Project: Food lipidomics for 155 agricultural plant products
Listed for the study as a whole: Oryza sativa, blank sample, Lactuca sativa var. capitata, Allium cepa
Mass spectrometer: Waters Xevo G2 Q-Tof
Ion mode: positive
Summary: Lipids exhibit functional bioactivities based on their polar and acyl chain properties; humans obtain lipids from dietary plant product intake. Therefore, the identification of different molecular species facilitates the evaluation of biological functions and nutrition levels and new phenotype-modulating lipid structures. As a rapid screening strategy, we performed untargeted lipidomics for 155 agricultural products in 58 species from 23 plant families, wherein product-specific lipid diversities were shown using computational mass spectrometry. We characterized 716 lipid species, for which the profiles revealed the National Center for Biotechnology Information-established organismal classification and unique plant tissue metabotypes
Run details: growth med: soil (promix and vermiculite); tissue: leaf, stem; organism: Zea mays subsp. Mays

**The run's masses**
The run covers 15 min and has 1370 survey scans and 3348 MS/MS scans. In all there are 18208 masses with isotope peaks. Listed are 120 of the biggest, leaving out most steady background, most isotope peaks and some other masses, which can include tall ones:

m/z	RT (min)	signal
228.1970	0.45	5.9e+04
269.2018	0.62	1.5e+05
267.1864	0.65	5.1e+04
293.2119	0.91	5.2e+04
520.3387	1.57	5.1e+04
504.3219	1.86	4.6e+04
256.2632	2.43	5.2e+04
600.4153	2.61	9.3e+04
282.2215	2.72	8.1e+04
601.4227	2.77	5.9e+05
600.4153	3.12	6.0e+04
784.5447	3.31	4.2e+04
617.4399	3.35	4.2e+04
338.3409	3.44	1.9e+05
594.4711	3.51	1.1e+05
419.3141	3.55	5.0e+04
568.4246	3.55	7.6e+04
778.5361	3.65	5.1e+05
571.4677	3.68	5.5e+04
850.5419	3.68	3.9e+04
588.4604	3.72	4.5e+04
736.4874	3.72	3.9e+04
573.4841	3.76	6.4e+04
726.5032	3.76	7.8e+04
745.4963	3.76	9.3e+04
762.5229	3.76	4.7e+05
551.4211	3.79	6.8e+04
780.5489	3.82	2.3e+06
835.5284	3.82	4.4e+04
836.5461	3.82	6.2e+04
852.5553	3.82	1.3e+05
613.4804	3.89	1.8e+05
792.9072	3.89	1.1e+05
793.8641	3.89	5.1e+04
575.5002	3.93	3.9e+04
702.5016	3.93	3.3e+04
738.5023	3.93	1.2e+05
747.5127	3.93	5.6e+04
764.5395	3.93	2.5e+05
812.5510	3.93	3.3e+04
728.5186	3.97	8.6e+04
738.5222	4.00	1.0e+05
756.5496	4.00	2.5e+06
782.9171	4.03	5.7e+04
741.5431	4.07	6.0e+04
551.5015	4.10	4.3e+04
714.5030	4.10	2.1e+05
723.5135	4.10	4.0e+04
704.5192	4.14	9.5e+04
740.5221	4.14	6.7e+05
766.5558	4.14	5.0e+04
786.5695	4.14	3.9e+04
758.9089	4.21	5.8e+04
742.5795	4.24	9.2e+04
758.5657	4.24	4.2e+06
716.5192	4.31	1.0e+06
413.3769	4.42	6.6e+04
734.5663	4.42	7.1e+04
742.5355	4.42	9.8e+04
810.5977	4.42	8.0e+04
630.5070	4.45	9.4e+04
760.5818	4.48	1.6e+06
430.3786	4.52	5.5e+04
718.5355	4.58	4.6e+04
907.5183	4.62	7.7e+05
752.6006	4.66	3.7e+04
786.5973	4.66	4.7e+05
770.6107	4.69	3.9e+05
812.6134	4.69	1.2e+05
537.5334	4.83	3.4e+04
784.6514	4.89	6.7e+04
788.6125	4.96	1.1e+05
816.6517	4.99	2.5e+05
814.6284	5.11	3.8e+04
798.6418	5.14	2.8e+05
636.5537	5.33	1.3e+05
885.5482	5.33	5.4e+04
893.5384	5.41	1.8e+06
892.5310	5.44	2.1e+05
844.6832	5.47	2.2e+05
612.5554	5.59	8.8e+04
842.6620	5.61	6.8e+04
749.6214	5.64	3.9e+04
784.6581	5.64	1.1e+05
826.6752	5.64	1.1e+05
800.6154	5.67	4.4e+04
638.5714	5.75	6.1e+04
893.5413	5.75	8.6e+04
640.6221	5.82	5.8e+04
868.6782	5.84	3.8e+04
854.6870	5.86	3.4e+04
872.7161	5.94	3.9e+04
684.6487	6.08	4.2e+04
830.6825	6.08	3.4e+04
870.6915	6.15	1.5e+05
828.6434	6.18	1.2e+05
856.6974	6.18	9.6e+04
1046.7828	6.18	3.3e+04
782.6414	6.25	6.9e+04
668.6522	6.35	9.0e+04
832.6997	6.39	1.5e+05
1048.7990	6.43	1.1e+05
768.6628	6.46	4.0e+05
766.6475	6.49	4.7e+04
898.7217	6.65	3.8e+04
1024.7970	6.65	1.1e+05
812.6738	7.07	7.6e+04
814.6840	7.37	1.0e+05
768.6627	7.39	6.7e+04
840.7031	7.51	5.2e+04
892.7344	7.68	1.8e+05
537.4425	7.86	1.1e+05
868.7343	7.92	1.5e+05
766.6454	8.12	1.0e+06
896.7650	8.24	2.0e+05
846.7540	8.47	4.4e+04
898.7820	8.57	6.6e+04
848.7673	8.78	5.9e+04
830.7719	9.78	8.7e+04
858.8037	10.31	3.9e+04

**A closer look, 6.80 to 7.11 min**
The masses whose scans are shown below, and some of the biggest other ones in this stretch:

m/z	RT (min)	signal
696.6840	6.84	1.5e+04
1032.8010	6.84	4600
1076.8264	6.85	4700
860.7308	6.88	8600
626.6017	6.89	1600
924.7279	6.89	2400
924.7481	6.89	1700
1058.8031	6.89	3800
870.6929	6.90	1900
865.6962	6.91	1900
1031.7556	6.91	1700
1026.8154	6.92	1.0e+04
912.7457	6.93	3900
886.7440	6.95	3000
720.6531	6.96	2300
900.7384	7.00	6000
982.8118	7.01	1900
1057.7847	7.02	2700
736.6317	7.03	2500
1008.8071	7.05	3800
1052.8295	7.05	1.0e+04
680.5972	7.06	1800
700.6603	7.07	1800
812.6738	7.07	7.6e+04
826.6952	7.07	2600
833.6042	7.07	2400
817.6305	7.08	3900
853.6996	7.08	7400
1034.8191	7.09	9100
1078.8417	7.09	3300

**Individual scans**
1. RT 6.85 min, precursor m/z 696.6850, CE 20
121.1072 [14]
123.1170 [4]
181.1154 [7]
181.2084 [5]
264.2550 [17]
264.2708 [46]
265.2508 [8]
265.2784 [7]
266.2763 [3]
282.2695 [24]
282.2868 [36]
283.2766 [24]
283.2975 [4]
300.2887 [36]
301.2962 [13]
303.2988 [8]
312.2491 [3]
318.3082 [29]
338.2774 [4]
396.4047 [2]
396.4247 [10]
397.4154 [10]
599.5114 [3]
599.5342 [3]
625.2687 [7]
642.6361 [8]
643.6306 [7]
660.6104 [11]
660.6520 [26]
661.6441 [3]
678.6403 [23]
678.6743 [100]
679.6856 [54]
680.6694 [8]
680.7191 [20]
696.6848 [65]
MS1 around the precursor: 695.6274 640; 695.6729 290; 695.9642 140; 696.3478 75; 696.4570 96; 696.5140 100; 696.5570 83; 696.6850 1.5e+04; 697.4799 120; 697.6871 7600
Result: Likely the lipid Cer 44:0;O3 (C44H89NO4, [M+H]+).

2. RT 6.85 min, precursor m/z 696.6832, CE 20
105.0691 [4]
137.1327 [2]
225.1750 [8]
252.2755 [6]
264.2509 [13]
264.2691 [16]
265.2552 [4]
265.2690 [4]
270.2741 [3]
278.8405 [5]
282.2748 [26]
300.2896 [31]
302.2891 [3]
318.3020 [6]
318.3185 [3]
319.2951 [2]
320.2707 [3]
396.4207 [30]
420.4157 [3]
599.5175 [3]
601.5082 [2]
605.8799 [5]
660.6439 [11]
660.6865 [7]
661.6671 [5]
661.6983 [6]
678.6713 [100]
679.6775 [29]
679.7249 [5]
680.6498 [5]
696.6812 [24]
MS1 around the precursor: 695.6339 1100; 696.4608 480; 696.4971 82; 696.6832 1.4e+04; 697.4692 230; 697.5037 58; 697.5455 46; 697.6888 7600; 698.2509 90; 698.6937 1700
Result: The ion is C44H90NO4+. This scan alone may not settle the call.

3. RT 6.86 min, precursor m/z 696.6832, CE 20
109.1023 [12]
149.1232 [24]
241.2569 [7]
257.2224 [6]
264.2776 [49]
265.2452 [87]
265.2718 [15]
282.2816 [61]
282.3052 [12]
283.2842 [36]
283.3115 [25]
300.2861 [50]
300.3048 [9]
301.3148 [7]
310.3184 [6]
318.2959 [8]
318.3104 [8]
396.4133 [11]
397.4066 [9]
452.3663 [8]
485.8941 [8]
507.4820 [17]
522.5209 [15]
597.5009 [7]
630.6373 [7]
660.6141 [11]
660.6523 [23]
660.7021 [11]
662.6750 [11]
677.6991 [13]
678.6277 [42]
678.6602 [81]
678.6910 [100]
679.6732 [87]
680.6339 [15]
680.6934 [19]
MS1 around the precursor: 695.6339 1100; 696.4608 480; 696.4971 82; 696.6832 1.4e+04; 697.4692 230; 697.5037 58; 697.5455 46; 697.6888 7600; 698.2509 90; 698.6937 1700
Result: Best ion formula, uncertain: C44H90NO4+. This scan alone may not settle the call. Much of the strong signal is not assigned to this ion.

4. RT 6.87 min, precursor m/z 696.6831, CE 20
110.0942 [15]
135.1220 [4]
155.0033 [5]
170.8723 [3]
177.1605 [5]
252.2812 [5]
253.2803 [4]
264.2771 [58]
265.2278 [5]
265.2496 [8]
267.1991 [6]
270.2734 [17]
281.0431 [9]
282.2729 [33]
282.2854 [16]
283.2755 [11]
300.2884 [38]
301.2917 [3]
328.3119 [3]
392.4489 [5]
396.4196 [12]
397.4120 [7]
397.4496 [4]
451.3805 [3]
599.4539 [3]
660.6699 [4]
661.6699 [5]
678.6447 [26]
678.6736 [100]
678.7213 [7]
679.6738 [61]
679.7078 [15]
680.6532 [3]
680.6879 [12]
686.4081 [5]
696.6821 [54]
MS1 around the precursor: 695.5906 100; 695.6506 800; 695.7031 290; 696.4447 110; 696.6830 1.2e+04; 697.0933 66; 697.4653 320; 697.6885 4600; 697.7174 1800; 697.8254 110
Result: Ion C44H90NO4+, likely [M+H]+ of C44H89NO4; structure open.

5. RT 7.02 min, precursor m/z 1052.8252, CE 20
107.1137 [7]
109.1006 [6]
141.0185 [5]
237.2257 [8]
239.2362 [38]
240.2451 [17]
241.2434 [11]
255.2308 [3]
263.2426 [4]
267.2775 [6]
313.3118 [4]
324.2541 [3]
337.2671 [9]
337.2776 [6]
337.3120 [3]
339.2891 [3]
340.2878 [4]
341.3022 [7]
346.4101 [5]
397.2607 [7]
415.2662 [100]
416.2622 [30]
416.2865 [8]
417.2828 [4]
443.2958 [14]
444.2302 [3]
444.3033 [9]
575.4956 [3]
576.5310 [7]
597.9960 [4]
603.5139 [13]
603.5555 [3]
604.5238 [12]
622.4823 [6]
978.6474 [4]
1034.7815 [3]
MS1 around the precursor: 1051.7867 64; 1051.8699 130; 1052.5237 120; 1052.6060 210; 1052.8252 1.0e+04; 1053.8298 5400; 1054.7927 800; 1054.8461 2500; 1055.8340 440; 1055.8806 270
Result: Best ion formula, uncertain: C61H114NO12+. This scan alone may not settle the call.

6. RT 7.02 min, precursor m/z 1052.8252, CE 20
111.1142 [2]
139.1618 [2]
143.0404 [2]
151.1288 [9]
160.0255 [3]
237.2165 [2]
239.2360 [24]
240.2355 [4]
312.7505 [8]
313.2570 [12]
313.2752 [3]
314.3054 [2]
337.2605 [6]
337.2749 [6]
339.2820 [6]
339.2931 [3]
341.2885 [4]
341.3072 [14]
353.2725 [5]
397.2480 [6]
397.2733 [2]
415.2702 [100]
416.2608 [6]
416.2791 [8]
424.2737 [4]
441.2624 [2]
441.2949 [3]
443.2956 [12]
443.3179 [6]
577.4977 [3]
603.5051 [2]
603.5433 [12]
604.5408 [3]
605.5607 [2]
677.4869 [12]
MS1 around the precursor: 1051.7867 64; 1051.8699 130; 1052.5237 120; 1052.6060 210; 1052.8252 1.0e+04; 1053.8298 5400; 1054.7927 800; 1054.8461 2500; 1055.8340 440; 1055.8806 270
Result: Best ion formula, uncertain: C61H114NO12+. This scan alone may not settle the call. (p = 0.70).
Peak formulas, by exact mass:
  443.2956: C31H39O2+
  416.2791: C25H38NO4+
  416.2608: C28H34NO2+
  415.2702: C22H39O7+
  337.2749: C21H37O3+
  239.2360: C16H31O+
Structure candidates for C61H110O12 [M+NH4]+, most likely first:
  33% CCCCCC=CCC=CCCCCCCCC(=O)OCC(COC1OC(C(=O)O)C(O)C(O)C1OC(=O)CCCCCCCCCCCCCCC)OC(=O)CCCCCCCCCCCCCCCCC
  67% something else

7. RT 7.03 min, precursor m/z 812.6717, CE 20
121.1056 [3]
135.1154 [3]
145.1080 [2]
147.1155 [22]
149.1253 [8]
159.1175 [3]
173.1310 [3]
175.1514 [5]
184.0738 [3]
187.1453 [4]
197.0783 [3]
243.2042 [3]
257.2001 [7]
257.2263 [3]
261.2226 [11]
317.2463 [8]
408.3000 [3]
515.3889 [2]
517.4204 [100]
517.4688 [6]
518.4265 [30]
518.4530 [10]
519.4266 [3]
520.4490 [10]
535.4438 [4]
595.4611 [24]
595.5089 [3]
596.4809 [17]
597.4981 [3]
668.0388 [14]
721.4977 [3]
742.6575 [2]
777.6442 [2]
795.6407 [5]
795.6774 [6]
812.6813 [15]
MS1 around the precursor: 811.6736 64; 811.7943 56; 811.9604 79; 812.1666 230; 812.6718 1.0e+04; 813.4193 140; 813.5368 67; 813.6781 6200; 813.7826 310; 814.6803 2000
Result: The ion is C51H90NO6+. This scan alone may not settle the call.

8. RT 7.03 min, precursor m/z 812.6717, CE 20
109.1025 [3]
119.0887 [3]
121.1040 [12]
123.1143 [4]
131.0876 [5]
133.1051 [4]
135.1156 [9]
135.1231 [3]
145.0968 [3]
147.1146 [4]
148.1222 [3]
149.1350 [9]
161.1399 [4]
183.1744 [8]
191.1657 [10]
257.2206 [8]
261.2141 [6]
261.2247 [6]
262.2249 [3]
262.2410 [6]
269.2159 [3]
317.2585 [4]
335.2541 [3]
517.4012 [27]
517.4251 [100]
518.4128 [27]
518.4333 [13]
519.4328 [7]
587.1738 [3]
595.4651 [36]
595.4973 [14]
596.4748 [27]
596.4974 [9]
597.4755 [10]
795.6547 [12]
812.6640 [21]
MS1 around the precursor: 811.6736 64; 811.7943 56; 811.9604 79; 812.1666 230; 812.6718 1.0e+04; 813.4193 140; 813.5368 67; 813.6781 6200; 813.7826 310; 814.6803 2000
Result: Best ion formula, uncertain: C51H90NO6+. This scan alone may not settle the call. (p = 0.73).
Peak formulas, by exact mass:
  795.6547: C51H87O6+ (loss of NH3)
  595.4973: C39H65NO3+•
  518.4333: C33H58O4+•
  517.4251: C33H57O4+
  183.1744: C12H23O+

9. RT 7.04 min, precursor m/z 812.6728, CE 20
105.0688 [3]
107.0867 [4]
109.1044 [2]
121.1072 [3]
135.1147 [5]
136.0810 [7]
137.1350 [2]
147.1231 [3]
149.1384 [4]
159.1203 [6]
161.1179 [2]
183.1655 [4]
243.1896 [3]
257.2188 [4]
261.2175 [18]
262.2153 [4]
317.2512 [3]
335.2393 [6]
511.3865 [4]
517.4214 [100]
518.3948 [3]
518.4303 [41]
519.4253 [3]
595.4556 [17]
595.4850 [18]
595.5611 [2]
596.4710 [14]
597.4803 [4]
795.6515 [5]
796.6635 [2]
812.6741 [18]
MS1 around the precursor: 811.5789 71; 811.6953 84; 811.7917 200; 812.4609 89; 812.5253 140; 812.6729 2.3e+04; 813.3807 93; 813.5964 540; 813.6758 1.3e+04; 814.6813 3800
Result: The ion is C51H90NO6+. This scan alone may not settle the call.

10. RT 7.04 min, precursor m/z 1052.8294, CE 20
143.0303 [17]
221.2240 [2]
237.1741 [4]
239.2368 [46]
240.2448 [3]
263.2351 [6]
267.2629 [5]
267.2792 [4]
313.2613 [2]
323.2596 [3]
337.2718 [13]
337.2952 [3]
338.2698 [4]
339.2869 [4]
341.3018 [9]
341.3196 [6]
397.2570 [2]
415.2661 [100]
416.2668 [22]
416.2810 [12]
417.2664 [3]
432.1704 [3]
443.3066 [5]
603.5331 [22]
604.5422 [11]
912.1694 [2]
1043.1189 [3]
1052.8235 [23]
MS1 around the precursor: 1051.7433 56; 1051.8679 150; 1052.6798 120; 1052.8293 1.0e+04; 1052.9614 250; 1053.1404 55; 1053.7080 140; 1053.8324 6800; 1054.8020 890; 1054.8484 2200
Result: Best ion formula, uncertain: C61H114NO12+.

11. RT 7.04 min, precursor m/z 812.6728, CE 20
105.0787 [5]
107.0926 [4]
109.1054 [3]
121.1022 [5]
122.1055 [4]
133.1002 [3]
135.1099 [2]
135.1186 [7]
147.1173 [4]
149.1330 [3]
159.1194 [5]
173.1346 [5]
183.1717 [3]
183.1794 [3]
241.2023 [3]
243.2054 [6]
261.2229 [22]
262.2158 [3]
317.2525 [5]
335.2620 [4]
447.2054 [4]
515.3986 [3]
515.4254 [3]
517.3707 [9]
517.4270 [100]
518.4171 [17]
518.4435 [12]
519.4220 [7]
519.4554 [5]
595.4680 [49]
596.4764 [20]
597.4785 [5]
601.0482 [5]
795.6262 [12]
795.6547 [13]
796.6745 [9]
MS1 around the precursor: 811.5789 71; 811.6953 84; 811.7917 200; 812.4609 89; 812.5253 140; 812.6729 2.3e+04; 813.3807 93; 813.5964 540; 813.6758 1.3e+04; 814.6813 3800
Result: Level 3: TG 48:6 | C51H86O6 | [M+NH4]+.
Peak formulas, by exact mass:
  795.6547: C51H87O6+ (loss of NH3)
  596.4764: C39H64O4+•
  519.4554: C37H59O+
  518.4435: C29H60NO6+
  517.4270: C33H57O4+
  261.2229: C18H29O+

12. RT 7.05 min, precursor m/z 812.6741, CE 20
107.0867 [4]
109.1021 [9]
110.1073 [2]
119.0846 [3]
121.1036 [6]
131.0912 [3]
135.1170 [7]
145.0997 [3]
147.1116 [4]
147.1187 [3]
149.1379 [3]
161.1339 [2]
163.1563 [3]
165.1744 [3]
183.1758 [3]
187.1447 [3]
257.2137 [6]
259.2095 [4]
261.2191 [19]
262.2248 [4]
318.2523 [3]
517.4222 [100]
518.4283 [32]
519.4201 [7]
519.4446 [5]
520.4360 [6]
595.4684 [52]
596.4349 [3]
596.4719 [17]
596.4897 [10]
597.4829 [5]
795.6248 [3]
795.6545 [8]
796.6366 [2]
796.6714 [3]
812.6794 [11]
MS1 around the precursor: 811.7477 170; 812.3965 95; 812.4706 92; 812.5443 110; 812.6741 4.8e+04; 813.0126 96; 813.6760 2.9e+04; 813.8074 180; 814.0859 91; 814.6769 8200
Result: Lipid: TG 48:6 (C51H86O6, [M+NH4]+).
Peak formulas, by exact mass:
  812.6794: C51H90NO6+ (precursor)
  795.6545: C51H87O6+ (loss of NH3)
  596.4897: C35H66NO6+
  520.4360: C32H58NO4+
  517.4222: C33H57O4+
  135.1170: C10H15+
  109.1021: C8H13+

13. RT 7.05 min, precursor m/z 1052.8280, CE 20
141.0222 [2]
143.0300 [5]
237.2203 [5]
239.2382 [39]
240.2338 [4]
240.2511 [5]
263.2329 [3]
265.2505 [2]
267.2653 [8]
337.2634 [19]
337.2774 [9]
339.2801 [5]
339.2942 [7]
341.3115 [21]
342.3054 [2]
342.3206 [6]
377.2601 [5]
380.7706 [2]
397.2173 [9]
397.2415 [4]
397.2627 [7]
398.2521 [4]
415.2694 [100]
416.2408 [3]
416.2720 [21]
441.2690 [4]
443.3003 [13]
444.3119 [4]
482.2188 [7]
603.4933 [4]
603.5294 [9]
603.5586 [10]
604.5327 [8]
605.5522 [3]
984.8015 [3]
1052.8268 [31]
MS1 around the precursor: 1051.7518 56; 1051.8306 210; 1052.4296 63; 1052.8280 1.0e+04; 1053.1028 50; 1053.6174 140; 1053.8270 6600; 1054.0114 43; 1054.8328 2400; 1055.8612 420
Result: [M+NH4]+ of C61H110O12; a weak lead is CCCCCC=CCC=CCCCCCCCC(=O)OCC(COC1OC(C(=O)O)C(O)C(O)C1OC(=O)CCCCCCCCCCCCCCC)OC(=O)CCCCCCCCCCCCCCCCC or something close to it. (p = 0.50).
Peak formulas, by exact mass:
  1052.8268: C61H114NO12+ (precursor)
  604.5327: C38H70NO4+
  444.3119: C27H42NO4+
  443.3003: C24H43O7+
  441.2690: C20H41O10+
  415.2694: C22H39O7+
  397.2173: C28H29O2+
  239.2382: C16H31O+
  237.2203: C16H29O+

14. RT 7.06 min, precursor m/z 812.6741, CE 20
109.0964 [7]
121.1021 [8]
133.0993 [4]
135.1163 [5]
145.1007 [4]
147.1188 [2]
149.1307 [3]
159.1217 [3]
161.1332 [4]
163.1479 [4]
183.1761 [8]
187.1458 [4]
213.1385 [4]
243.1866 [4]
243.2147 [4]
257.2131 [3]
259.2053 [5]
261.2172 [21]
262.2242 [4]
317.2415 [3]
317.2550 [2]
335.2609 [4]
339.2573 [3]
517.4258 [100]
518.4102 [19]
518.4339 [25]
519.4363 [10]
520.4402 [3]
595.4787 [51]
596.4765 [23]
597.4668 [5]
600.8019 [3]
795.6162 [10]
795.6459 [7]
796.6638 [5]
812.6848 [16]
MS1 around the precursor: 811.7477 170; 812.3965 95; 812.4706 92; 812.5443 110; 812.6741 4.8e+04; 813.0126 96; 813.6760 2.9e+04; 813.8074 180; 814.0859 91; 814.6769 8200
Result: The ion is C51H90NO6+. (p = 0.99). Class: Glycerolipids.
Peak formulas, by exact mass:
  812.6848: C51H90NO6+ (precursor)
  795.6459: C51H87O6+ (loss of NH3)
  596.4765: C39H64O4+•
  595.4787: C35H65NO6+•
  518.4339: C33H58O4+•
  517.4258: C33H57O4+
  259.2053: C18H27O+
  163.1479: C12H19+
  145.1007: C11H13+
  135.1163: C10H15+
  121.1021: C9H13+

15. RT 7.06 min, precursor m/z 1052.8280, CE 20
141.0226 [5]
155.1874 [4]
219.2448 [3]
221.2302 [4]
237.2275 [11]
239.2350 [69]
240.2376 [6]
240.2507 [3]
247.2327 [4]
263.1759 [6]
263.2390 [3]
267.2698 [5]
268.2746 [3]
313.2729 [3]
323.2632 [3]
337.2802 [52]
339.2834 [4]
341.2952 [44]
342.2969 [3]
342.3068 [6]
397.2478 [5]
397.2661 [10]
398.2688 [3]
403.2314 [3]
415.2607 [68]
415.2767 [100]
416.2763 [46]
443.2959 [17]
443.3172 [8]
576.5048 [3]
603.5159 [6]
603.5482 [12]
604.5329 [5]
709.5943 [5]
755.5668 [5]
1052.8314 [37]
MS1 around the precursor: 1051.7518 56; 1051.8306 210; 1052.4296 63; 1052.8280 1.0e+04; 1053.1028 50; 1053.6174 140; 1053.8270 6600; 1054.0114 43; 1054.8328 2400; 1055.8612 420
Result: Best ion formula, uncertain: C61H114NO12+. This scan alone may not settle the call.

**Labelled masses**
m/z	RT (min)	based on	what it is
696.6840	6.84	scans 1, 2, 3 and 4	likely Cer 44:0;O3, C44H89NO4 [M+H]+
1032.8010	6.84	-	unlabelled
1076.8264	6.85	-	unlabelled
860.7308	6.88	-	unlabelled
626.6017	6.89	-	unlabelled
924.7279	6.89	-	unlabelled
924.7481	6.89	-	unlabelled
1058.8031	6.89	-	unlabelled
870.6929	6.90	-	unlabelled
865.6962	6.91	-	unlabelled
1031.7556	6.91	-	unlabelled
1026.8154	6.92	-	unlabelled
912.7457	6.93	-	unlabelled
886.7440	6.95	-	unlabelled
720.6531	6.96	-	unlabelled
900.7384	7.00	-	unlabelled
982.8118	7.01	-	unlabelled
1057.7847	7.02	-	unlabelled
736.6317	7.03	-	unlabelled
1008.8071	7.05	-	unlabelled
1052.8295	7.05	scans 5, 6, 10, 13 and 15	tentatively CCCCCC=CCC=CCCCCCCCC(=O)OCC(COC1OC(C(=O)O)C(O)C(O)C1OC(=O)CCCCCCCCCCCCCCC)OC(=O)CCCCCCCCCCCCCCCCC or an isomer, C61H110O12 [M+NH4]+
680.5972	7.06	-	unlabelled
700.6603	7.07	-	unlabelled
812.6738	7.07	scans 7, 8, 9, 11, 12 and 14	TG 48:6, C51H86O6 [M+NH4]+
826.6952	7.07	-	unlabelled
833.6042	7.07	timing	probably [M+K]+ of the molecule that gives 812.6738 (TG 48:6)
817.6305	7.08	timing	probably [M+Na]+ of the molecule that gives 812.6738 (TG 48:6)
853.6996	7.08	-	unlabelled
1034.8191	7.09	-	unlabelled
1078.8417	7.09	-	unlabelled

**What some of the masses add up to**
- At 7.07 min, 3 masses probably come from one molecule, TG 48:6 (C51H86O6): 812.6738 [M+NH4]+, 817.6305 [M+Na]+ and 833.6042 [M+K]+.